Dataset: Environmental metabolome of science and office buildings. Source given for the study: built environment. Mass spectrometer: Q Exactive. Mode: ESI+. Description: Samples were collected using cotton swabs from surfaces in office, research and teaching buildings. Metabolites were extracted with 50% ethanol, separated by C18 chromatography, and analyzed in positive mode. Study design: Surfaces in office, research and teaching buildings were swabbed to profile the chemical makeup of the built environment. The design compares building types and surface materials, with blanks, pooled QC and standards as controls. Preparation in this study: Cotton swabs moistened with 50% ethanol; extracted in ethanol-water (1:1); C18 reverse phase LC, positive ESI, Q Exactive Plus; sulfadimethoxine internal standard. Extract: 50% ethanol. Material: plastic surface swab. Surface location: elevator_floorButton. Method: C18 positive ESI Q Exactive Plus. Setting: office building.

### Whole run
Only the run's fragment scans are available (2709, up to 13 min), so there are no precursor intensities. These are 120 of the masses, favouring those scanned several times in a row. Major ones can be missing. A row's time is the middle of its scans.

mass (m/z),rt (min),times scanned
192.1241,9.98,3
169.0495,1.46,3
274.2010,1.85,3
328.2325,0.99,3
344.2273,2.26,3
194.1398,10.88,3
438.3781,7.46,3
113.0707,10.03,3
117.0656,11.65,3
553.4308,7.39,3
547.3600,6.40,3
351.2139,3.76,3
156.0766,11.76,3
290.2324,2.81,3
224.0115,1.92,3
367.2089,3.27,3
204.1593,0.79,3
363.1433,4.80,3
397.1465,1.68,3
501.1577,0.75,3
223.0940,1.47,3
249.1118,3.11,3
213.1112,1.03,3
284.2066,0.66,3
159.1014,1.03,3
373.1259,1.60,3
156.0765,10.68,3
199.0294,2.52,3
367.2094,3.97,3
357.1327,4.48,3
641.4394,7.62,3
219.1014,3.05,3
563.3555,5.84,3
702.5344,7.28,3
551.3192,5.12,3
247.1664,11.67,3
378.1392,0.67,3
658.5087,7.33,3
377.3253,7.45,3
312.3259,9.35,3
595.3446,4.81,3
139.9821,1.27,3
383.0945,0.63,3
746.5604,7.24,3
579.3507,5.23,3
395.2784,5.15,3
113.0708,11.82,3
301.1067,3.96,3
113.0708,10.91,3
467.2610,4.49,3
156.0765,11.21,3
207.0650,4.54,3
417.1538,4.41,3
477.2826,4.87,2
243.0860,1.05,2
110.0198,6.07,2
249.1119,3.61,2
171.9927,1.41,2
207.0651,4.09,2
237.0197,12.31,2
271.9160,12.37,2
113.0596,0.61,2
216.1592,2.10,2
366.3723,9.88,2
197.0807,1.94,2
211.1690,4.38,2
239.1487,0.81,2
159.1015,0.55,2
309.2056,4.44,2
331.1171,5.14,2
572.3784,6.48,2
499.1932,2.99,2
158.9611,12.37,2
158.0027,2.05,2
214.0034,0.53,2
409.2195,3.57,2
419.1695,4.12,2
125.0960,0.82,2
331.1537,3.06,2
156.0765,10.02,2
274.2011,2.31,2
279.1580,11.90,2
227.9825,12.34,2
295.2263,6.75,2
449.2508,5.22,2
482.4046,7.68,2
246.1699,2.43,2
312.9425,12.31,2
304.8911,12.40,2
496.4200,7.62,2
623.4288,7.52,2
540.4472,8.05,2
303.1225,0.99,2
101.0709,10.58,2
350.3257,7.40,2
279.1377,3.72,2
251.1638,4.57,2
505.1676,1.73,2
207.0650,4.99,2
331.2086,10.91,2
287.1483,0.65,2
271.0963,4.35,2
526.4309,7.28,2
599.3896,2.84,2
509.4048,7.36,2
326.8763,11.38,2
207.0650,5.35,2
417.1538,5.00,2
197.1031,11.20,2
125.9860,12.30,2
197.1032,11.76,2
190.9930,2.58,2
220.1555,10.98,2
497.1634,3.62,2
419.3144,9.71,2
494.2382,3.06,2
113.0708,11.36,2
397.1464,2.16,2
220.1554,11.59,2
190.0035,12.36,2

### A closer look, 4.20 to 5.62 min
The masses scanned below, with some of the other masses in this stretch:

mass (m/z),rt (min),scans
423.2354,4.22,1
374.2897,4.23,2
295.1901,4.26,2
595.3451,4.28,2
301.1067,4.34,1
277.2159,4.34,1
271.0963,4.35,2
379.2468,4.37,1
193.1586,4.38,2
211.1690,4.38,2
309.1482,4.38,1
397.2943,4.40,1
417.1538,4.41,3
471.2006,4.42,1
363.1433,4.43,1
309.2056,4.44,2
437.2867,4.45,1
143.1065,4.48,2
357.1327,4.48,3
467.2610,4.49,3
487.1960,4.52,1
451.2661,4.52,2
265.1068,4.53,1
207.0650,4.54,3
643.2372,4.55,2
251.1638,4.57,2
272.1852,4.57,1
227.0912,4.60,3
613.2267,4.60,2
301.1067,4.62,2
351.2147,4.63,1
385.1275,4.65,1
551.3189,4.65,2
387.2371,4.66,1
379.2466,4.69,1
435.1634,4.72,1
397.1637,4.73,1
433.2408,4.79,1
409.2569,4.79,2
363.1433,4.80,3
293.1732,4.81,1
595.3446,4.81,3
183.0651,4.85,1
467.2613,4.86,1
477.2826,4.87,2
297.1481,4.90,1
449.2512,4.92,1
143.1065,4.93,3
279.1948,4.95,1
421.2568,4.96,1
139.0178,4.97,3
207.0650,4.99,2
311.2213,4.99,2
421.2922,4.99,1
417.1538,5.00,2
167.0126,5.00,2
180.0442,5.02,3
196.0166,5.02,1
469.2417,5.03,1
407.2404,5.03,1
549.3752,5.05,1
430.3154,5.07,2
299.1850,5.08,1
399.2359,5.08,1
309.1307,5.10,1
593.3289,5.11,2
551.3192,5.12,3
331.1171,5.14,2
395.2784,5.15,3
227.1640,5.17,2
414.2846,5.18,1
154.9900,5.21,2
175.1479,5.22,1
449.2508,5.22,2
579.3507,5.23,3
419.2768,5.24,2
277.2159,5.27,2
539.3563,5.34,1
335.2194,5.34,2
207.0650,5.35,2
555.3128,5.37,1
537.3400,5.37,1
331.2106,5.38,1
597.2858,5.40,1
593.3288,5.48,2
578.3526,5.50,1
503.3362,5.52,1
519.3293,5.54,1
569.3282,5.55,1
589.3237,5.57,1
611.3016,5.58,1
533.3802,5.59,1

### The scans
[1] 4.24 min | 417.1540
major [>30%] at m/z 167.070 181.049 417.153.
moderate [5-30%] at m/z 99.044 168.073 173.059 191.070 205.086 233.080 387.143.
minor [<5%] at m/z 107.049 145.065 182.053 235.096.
The ion is C22H25O8+. Class: Furanoid lignans.
Peak formulas, by exact mass: 99.044 = C5H7O2+; 167.070 = C9H11O3+; 173.059 = C11H9O2+; 181.049 = C9H9O4+; 191.070 = C11H11O3+; 205.086 = C12H13O3+; 233.080 = C13H13O4+; 235.096 = C13H15O4+; 387.143 = C21H23O7+ loss of CH2O; 417.153 = C22H25O8+ (precursor)

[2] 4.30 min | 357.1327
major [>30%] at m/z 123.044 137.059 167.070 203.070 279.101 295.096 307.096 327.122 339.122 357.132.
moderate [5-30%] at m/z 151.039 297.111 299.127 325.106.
The ion is C20H21O6+.
Peak formulas, by exact mass: 123.044 = C7H7O2+; 137.059 = C8H9O2+; 151.039 = C8H7O3+; 167.070 = C9H11O3+; 203.070 = C12H11O3+; 279.101 = C18H15O3+ loss of C2H6O3; 295.096 = C18H15O4+ loss of C2H6O2; 297.111 = C18H17O4+ loss of C2H4O2; 299.127 = C18H19O4+ loss of C2H2O2; 307.096 = C19H15O4+; 325.106 = C19H17O5+ loss of CH4O; 327.122 = C19H19O5+ loss of CH2O; 339.122 = C20H19O5+ loss of H2O; 357.132 = C20H21O6+ (precursor)

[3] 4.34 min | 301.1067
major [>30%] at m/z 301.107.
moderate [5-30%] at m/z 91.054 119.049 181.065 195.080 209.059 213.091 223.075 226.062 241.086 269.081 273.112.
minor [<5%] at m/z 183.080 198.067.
Likely formula C17H16O5 ([M+H]+, ion C17H17O5+).
Peak formulas, by exact mass: 91.054 = C7H7+; 119.049 = C8H7O+; 181.065 = C13H9O+; 183.080 = C13H11O+; 195.080 = C14H11O+; 198.067 = C13H10O2+•; 209.059 = C14H9O2+ loss of C3H8O3; 213.091 = C14H13O2+ loss of C3H4O3; 223.075 = C15H11O2+ loss of C2H6O3; 226.062 = C14H10O3+•; 241.086 = C15H13O3+ loss of C2H4O2; 269.081 = C16H13O4+ loss of CH4O; 273.112 = C16H17O4+ loss of CO; 301.107 = C17H17O5+ (precursor)

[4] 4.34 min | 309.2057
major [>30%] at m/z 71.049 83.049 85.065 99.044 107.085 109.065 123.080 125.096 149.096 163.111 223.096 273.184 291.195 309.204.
The ion is C18H29O4+.
Peak formulas, by exact mass: 71.049 = C4H7O+; 83.049 = C5H7O+; 85.065 = C5H9O+; 99.044 = C5H7O2+; 107.085 = C8H11+; 109.065 = C7H9O+; 123.080 = C8H11O+; 125.096 = C8H13O+; 149.096 = C10H13O+; 163.111 = C11H15O+; 223.096 = C12H15O4+ loss of C6H14; 273.184 = C18H25O2+ loss of 2 H2O; 291.195 = C18H27O3+ loss of H2O; 309.204 = C18H29O4+ (precursor)

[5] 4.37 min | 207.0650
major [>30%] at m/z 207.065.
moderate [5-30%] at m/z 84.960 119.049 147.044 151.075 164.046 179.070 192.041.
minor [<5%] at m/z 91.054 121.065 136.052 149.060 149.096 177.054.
The ion is C11H11O4+.
Peak formulas, by exact mass: 91.054 = C7H7+; 119.049 = C8H7O+ loss of C3H4O3; 121.065 = C8H9O+ loss of C3H2O3; 136.052 = C8H8O2+•; 147.044 = C9H7O2+ loss of C2H4O2; 149.060 = C9H9O2+ loss of C2H2O2; 151.075 = C9H11O2+ loss of C2O2; 164.046 = C9H8O3+•; 177.054 = C10H9O3+ loss of CH2O; 179.070 = C10H11O3+ loss of CO; 192.041 = C10H8O4+•; 207.065 = C11H11O4+ (precursor)

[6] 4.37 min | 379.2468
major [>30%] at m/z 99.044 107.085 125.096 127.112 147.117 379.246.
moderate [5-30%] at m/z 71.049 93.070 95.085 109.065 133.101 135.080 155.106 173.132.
The ion is C22H35O5+.
Peak formulas, by exact mass: 71.049 = C4H7O+; 93.070 = C7H9+; 95.085 = C7H11+; 99.044 = C5H7O2+; 107.085 = C8H11+; 109.065 = C7H9O+; 125.096 = C8H13O+; 127.112 = C8H15O+; 133.101 = C10H13+; 135.080 = C9H11O+; 147.117 = C11H15+; 155.106 = C9H15O2+; 173.132 = C13H17+; 379.246 = C22H35O5+ (precursor)

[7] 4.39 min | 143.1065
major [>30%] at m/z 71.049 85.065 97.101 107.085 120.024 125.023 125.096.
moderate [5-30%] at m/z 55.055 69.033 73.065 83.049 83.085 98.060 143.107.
The ion is C8H15O2+.
Peak formulas, by exact mass: 55.055 = C4H7+ loss of C4H8O2; 69.033 = C4H5O+ loss of C4H10O; 71.049 = C4H7O+ loss of C4H8O; 73.065 = C4H9O+ loss of C4H6O; 83.049 = C5H7O+ loss of C3H8O; 83.085 = C6H11+ loss of C2H4O2; 85.065 = C5H9O+ loss of C3H6O; 97.101 = C7H13+ loss of CH2O2; 107.085 = C8H11+ loss of 2 H2O; 125.096 = C8H13O+ loss of H2O; 143.107 = C8H15O2+ (precursor)

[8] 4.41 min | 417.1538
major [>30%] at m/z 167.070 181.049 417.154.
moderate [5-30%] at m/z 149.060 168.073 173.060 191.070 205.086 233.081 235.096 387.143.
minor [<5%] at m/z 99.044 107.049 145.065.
The ion is C22H25O8+.
Peak formulas, by exact mass: 149.060 = C9H9O2+; 167.070 = C9H11O3+; 173.060 = C11H9O2+; 181.049 = C9H9O4+; 191.070 = C11H11O3+; 205.086 = C12H13O3+; 233.081 = C13H13O4+; 235.096 = C13H15O4+; 387.143 = C21H23O7+ loss of CH2O; 417.154 = C22H25O8+ (precursor)

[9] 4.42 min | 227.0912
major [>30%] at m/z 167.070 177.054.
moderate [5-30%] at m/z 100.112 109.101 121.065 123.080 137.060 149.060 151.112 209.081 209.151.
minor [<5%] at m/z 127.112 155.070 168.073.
Likely formula C11H14O5 ([M+H]+, ion C11H15O5+).
Peak formulas, by exact mass: 109.101 = C8H13+; 121.065 = C8H9O+; 123.080 = C8H11O+; 127.112 = C8H15O+ loss of C3O4; 137.060 = C8H9O2+ loss of C3H6O3; 149.060 = C9H9O2+ loss of C2H6O3; 155.070 = C8H11O3+ loss of C3H4O2; 167.070 = C9H11O3+ loss of C2H4O2; 177.054 = C10H9O3+; 209.081 = C11H13O4+ loss of H2O

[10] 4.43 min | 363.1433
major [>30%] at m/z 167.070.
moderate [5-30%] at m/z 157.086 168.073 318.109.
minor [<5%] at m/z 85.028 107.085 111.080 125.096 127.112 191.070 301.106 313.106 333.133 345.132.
The ion is C19H23O7+.
Peak formulas, by exact mass: 157.086 = C8H13O3+; 167.070 = C9H11O3+; 318.109 = C17H18O6+•; 333.133 = C18H21O6+ loss of CH2O

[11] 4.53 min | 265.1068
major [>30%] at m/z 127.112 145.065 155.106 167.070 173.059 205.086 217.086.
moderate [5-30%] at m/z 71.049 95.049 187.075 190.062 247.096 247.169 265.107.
Best ion formula, uncertain: C14H17O5+. The call may need more than this one scan.
Peak formulas, by exact mass: 71.049 = C4H7O+; 95.049 = C6H7O+; 145.065 = C10H9O+; 167.070 = C9H11O3+ loss of C5H6O2; 173.059 = C11H9O2+ loss of C3H8O3; 187.075 = C12H11O2+ loss of C2H6O3; 190.062 = C11H10O3+•; 205.086 = C12H13O3+ loss of C2H4O2; 217.086 = C13H13O3+ loss of CH4O2; 247.096 = C14H15O4+ loss of H2O; 265.107 = C14H17O5+ (precursor)

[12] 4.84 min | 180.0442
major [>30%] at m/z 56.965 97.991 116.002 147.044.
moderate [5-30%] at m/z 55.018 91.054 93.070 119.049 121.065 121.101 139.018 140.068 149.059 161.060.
Fragments with one fitting formula: 55.018 C3H3O+.

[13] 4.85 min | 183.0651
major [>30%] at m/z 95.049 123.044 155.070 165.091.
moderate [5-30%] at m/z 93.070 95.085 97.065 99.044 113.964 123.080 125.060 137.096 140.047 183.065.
Tentatively Syringaldehyde, COc1cc(C=O)cc(OC)c1O or a related isomer (C9H10O4, [M+H]+).
Possible structures for C9H10O4 [M+H]+ (probability): 35% Syringaldehyde, COc1cc(C=O)cc(OC)c1O; 3% 2-hydroxy-3,4-dimethoxybenzaldehyde, COc1ccc(C=O)c(O)c1OC; 3% methyl 5-formyl-4,5-dihydrooxepine-2-carboxylate, COC(=O)C1=CCC(C=O)C=CO1; 59% other
Peak formulas, by exact mass: 93.070 = C7H9+ loss of C2H2O4; 95.049 = C6H7O+ loss of C3H4O3; 95.085 = C7H11+ loss of C2O4; 97.065 = C6H9O+ loss of C3H2O3; 99.044 = C5H7O2+ loss of C4H4O2; 123.044 = C7H7O2+ loss of C2H4O2; 125.060 = C7H9O2+ loss of C2H2O2; 140.047 = C7H8O3+•; 155.070 = C8H11O3+ loss of CO; 183.065 = C9H11O4+ (precursor)

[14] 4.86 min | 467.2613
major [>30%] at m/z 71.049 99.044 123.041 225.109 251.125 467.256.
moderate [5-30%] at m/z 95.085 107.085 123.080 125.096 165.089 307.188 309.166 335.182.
Fragments with one fitting formula: 125.096 C8H13O+, 123.080 C8H11O+, 107.085 C8H11+, 99.044 C5H7O2+, 95.085 C7H11+, 71.049 C4H7O+. Tentative formulas, best first: C23H40NaO8+, score 0.23.

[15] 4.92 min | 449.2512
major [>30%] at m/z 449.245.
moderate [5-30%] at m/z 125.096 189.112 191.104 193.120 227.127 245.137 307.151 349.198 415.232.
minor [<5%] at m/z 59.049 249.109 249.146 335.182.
Fragments with one fitting formula: 125.096 C8H13O+, 59.049 C3H7O+. Tentative formulas, best first: C23H38NaO7+, score 0.14.

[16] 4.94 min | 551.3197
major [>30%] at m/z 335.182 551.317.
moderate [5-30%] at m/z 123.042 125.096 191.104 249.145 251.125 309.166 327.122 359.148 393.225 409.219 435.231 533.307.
Fragments with one fitting formula: 125.096 C8H13O+.

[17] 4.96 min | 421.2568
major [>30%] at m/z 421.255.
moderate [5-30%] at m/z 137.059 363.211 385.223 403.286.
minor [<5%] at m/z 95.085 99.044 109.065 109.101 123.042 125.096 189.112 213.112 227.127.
Fragments with one fitting formula: 125.096 C8H13O+, 109.101 C8H13+, 109.065 C7H9O+, 99.044 C5H7O2+, 95.085 C7H11+.

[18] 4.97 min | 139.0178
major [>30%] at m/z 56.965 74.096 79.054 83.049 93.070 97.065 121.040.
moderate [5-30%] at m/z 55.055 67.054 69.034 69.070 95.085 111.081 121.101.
Fragments with one fitting formula: 55.055 C4H7+.

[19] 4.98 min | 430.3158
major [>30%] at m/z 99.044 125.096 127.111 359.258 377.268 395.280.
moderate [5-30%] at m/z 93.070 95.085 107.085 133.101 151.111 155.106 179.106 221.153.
Likely formula C23H40O6 ([M+NH4]+, ion C23H44NO6+).
Peak formulas, by exact mass: 93.070 = C7H9+; 95.085 = C7H11+; 99.044 = C5H7O2+; 107.085 = C8H11+; 125.096 = C8H13O+; 127.111 = C8H15O+; 133.101 = C10H13+; 151.111 = C10H15O+; 155.106 = C9H15O2+; 179.106 = C11H15O2+; 221.153 = C14H21O2+; 359.258 = C23H35O3+; 377.268 = C23H37O4+ loss of 2 H2O + NH3; 395.280 = C23H39O5+ loss of H2O + NH3

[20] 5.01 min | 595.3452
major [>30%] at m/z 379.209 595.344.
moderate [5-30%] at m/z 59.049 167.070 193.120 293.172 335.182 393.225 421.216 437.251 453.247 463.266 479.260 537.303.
Likely formula C30H52O10 ([M+Na]+, ion C30H52NaO10+).
Peak formulas, by exact mass: 59.049 = C3H7O+; 167.070 = C9H11O3+; 193.120 = C10H18NaO2+; 293.172 = C15H26NaO4+; 335.182 = C17H28NaO5+; 379.209 = C19H32NaO6+; 393.225 = C20H34NaO6+; 437.251 = C22H38NaO7+; 463.266 = C24H40NaO7+; 479.260 = C24H40NaO8+; 595.344 = C30H52NaO10+ (precursor)

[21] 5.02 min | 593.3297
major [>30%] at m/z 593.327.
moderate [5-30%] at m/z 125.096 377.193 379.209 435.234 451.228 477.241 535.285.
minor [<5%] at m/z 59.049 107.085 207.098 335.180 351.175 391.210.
Best ion formula, uncertain: C30H50NaO10+.
Peak formulas, by exact mass: 59.049 = C3H7O+; 107.085 = C8H11+; 125.096 = C8H13O+; 207.098 = C10H16NaO3+; 377.193 = C19H30NaO6+; 379.209 = C19H32NaO6+; 435.234 = C22H36NaO7+; 451.228 = C22H36NaO8+; 593.327 = C30H50NaO10+ (precursor)

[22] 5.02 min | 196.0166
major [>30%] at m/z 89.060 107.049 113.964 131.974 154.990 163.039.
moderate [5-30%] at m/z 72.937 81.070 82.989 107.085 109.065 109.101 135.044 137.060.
Probably not a sample metabolite as such: iron adduct ion, FeC6H10N3O+.

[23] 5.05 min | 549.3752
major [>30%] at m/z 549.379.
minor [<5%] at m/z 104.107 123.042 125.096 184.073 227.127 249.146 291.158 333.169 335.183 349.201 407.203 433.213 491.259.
Fragments with one fitting formula: 125.096 C8H13O+, 104.107 C5H14NO+. Commonly read as 104.107 (choline), though other structures fit.

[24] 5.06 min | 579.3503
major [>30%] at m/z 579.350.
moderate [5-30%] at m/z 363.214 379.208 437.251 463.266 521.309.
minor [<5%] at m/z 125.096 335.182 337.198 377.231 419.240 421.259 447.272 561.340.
Neutral losses: H2O to 561.340. Tentative formulas, best first: C30H52NaO9+, score 0.61. Top candidate: [M+Na]+ of C30H52O9. Assuming C30H52NaO9+: fragments: 561.340 C30H50NaO8+, 463.266 C24H40NaO7+, 447.272 C24H40NaO6+, 437.251 C22H38NaO7+, 421.259 C24H37O6+, 419.240 C22H36NaO6+, 379.208 C19H32NaO6+, 363.214 C19H32NaO5+, 337.198 C17H30NaO5+, 335.182 C17H28NaO5+, 125.096 C8H13O+.

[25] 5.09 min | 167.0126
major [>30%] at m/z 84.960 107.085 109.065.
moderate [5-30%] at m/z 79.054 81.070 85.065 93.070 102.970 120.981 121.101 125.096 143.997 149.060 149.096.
Reads as inorganic or metal-containing ion. A better scan would help confirm this.

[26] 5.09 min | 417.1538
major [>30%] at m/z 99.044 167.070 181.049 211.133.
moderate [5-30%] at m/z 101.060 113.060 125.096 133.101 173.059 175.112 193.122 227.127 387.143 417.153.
Likely formula C22H24O8 ([M+H]+, ion C22H25O8+).
Peak formulas, by exact mass: 99.044 = C5H7O2+; 101.060 = C5H9O2+; 113.060 = C6H9O2+; 125.096 = C8H13O+; 133.101 = C10H13+; 167.070 = C9H11O3+; 173.059 = C11H9O2+; 175.112 = C12H15O+; 181.049 = C9H9O4+; 193.122 = C12H17O2+; 211.133 = C12H19O3+; 227.127 = C12H19O4+; 387.143 = C21H23O7+ loss of CH2O; 417.153 = C22H25O8+ (precursor)

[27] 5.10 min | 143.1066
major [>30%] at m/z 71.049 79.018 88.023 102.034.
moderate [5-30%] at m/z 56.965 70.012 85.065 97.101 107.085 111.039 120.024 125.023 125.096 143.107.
Likely formula C8H14O2 ([M+H]+, ion C8H15O2+). Much of the strong signal is not assigned to this ion.

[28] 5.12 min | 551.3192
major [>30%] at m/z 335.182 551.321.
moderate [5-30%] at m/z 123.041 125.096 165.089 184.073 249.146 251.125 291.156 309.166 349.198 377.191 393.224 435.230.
Best ion formula, uncertain: C28H48NaO9+.
Peak formulas, by exact mass: 123.041 = C5H8NaO2+; 125.096 = C8H13O+; 165.089 = C8H14NaO2+; 249.146 = C13H22NaO3+; 251.125 = C12H20NaO4+; 291.156 = C15H24NaO4+; 309.166 = C15H26NaO5+; 335.182 = C17H28NaO5+; 349.198 = C18H30NaO5+; 393.224 = C20H34NaO6+; 551.321 = C28H48NaO9+ (precursor)

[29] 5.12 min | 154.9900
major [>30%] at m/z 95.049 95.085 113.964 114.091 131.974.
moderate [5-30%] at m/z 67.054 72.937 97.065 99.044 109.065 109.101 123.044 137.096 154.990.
Probably not a sample metabolite as such: iron adduct ion, FeC4H7N2O+. A better scan would help confirm this.

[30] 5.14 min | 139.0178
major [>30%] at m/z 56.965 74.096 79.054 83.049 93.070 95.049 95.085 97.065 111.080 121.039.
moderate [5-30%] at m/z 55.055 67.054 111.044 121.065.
Fragments with one fitting formula: 55.055 C4H7+.

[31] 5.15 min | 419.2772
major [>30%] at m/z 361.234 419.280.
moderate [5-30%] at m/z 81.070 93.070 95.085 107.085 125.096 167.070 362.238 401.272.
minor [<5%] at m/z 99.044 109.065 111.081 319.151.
Likely formula C23H40O5 ([M+Na]+, ion C23H40NaO5+).
Possible structures for C23H40O5 [M+Na]+ (probability): 10% CC1CCC2C3(C)COC(C)(C)OC3CCC2(C)C12CCC(CO)(CCO)O2; 8% CCC1OC(=O)C(C)C2OC(C)(C)OC(C(C)CC(C)C(O)C=CC1C)C2C; 82% other
Peak formulas, by exact mass: 81.070 = C6H9+; 93.070 = C7H9+; 95.085 = C7H11+; 99.044 = C5H7O2+; 107.085 = C8H11+; 109.065 = C7H9O+; 111.081 = C7H11O+; 125.096 = C8H13O+; 167.070 = C9H11O3+; 319.151 = C16H24NaO5+; 361.234 = C20H34NaO4+ loss of C3H6O; 419.280 = C23H40NaO5+ (precursor)

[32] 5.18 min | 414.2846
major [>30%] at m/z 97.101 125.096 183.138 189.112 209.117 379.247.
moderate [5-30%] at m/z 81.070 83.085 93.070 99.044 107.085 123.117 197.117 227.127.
Likely formula C22H36O6 ([M+NH4]+, ion C22H40NO6+). A better scan would help confirm this.
Peak formulas, by exact mass: 81.070 = C6H9+; 83.085 = C6H11+; 93.070 = C7H9+; 97.101 = C7H13+; 99.044 = C5H7O2+; 107.085 = C8H11+; 123.117 = C9H15+; 125.096 = C8H13O+; 183.138 = C11H19O2+; 189.112 = C9H17O4+; 197.117 = C11H17O3+; 209.117 = C12H17O3+; 227.127 = C12H19O4+; 379.247 = C22H35O5+ loss of H2O + NH3

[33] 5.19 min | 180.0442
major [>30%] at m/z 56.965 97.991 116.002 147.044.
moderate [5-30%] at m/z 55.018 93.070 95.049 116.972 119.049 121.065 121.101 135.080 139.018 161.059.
Fragments with one fitting formula: 55.018 C3H3O+.

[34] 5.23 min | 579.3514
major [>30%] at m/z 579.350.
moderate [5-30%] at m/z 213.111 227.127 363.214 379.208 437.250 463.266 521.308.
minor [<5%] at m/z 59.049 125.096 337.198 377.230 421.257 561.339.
Fragments with one fitting formula: 125.096 C8H13O+, 59.049 C3H7O+.

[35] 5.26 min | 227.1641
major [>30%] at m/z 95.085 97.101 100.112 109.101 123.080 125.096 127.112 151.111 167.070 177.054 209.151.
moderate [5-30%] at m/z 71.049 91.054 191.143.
Likely formula C13H22O3 ([M+H]+, ion C13H23O3+).
Peak formulas, by exact mass: 71.049 = C4H7O+; 91.054 = C7H7+; 95.085 = C7H11+; 97.101 = C7H13+; 109.101 = C8H13+; 123.080 = C8H11O+; 125.096 = C8H13O+; 127.112 = C8H15O+; 151.111 = C10H15O+ loss of C3H8O2; 191.143 = C13H19O+ loss of 2 H2O

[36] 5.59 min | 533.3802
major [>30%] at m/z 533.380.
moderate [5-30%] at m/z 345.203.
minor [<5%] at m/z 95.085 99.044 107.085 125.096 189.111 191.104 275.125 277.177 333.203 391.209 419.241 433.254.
Fragments with one fitting formula: 125.096 C8H13O+, 107.085 C8H11+, 99.044 C5H7O2+, 95.085 C7H11+.

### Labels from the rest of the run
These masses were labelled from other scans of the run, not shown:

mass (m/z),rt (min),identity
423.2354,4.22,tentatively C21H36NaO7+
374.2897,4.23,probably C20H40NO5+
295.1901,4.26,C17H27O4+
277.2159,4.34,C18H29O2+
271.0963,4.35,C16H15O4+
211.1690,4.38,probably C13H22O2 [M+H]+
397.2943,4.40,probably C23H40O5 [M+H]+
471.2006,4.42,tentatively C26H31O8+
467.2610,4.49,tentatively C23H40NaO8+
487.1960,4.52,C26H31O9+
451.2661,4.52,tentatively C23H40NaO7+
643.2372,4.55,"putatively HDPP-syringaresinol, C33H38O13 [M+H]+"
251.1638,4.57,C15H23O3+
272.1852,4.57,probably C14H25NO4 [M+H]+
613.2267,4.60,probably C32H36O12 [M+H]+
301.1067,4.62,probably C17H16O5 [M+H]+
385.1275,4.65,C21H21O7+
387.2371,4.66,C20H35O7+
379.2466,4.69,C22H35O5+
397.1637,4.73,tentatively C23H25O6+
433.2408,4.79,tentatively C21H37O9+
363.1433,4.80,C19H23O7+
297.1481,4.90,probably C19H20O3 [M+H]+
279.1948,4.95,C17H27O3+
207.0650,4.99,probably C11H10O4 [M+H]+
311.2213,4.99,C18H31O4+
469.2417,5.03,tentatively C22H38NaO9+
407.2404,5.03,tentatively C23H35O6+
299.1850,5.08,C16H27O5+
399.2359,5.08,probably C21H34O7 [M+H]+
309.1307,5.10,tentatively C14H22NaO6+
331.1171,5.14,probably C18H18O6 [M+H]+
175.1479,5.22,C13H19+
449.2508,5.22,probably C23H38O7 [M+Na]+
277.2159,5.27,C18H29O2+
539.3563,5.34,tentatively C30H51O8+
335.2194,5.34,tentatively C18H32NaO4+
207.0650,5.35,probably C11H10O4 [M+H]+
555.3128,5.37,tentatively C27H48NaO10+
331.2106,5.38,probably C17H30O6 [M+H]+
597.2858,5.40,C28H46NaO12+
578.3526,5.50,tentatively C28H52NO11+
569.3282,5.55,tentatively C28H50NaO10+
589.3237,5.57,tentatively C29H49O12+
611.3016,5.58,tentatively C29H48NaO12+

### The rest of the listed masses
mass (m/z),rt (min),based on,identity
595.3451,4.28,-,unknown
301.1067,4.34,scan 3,probably C17H16O5 [M+H]+
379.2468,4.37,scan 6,C22H35O5+
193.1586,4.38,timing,probably [M+H-H2O]+ of the molecule that gives 211.1690 (C13H22O2)
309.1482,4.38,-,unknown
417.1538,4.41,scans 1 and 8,C22H25O8+
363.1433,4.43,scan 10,C19H23O7+
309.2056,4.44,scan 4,C18H29O4+
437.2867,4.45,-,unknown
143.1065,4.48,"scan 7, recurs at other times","C8H15O2+ (perhaps background, or a peak's tail)"
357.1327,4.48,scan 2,C20H21O6+
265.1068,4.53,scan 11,tentatively C14H17O5+
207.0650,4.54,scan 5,C11H11O4+
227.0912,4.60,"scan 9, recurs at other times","probably C11H14O5 [M+H]+ (perhaps background, or a peak's tail)"
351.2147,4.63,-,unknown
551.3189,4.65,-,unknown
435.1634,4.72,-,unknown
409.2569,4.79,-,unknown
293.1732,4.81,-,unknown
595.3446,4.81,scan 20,probably C30H52O10 [M+Na]+
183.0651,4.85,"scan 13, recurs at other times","tentatively Syringaldehyde or an isomer, C9H10O4 [M+H]+ (perhaps background, or a peak's tail)"
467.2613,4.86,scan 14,unknown
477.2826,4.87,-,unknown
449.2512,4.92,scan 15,unknown
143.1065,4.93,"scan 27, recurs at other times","probably C8H14O2 [M+H]+ (the spectrum may be mixed) (perhaps background, or a peak's tail)"
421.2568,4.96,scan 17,unknown
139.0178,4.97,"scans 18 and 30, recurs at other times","unknown (perhaps background, or a peak's tail)"
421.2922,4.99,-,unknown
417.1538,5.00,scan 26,probably C22H24O8 [M+H]+
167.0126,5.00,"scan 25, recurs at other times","probably an inorganic or metal-containing ion (perhaps background, or a peak's tail)"
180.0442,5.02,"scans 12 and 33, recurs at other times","unknown (perhaps background, or a peak's tail)"
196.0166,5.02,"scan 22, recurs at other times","probably an iron adduct ion (perhaps background, or a peak's tail)"
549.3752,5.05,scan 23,unknown
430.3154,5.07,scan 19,probably C23H40O6 [M+NH4]+
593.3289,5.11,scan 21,tentatively C30H50NaO10+
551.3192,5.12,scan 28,tentatively C28H48NaO9+
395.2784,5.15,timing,probably [M+H-H2O]+ of the molecule that gives 430.3154 (C23H40O6)
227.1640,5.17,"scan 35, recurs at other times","probably C13H22O3 [M+H]+ (perhaps background, or a peak's tail)"
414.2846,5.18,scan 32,probably C22H36O6 [M+NH4]+
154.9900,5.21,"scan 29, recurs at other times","probably an iron adduct ion (perhaps background, or a peak's tail)"
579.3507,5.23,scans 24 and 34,unknown
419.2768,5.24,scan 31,probably C23H40O5 [M+Na]+
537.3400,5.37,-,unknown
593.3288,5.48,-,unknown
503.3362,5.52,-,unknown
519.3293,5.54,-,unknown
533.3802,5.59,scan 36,unknown

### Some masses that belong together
- At 4.38 min, 2 masses probably come from one molecule, C13H22O2: 211.1690 [M+H]+ and 193.1586 [M+H-H2O]+.
- At 5.07 min, 2 masses probably come from one molecule, C23H40O6: 430.3154 [M+NH4]+ and 395.2784 [M+H-H2O]+.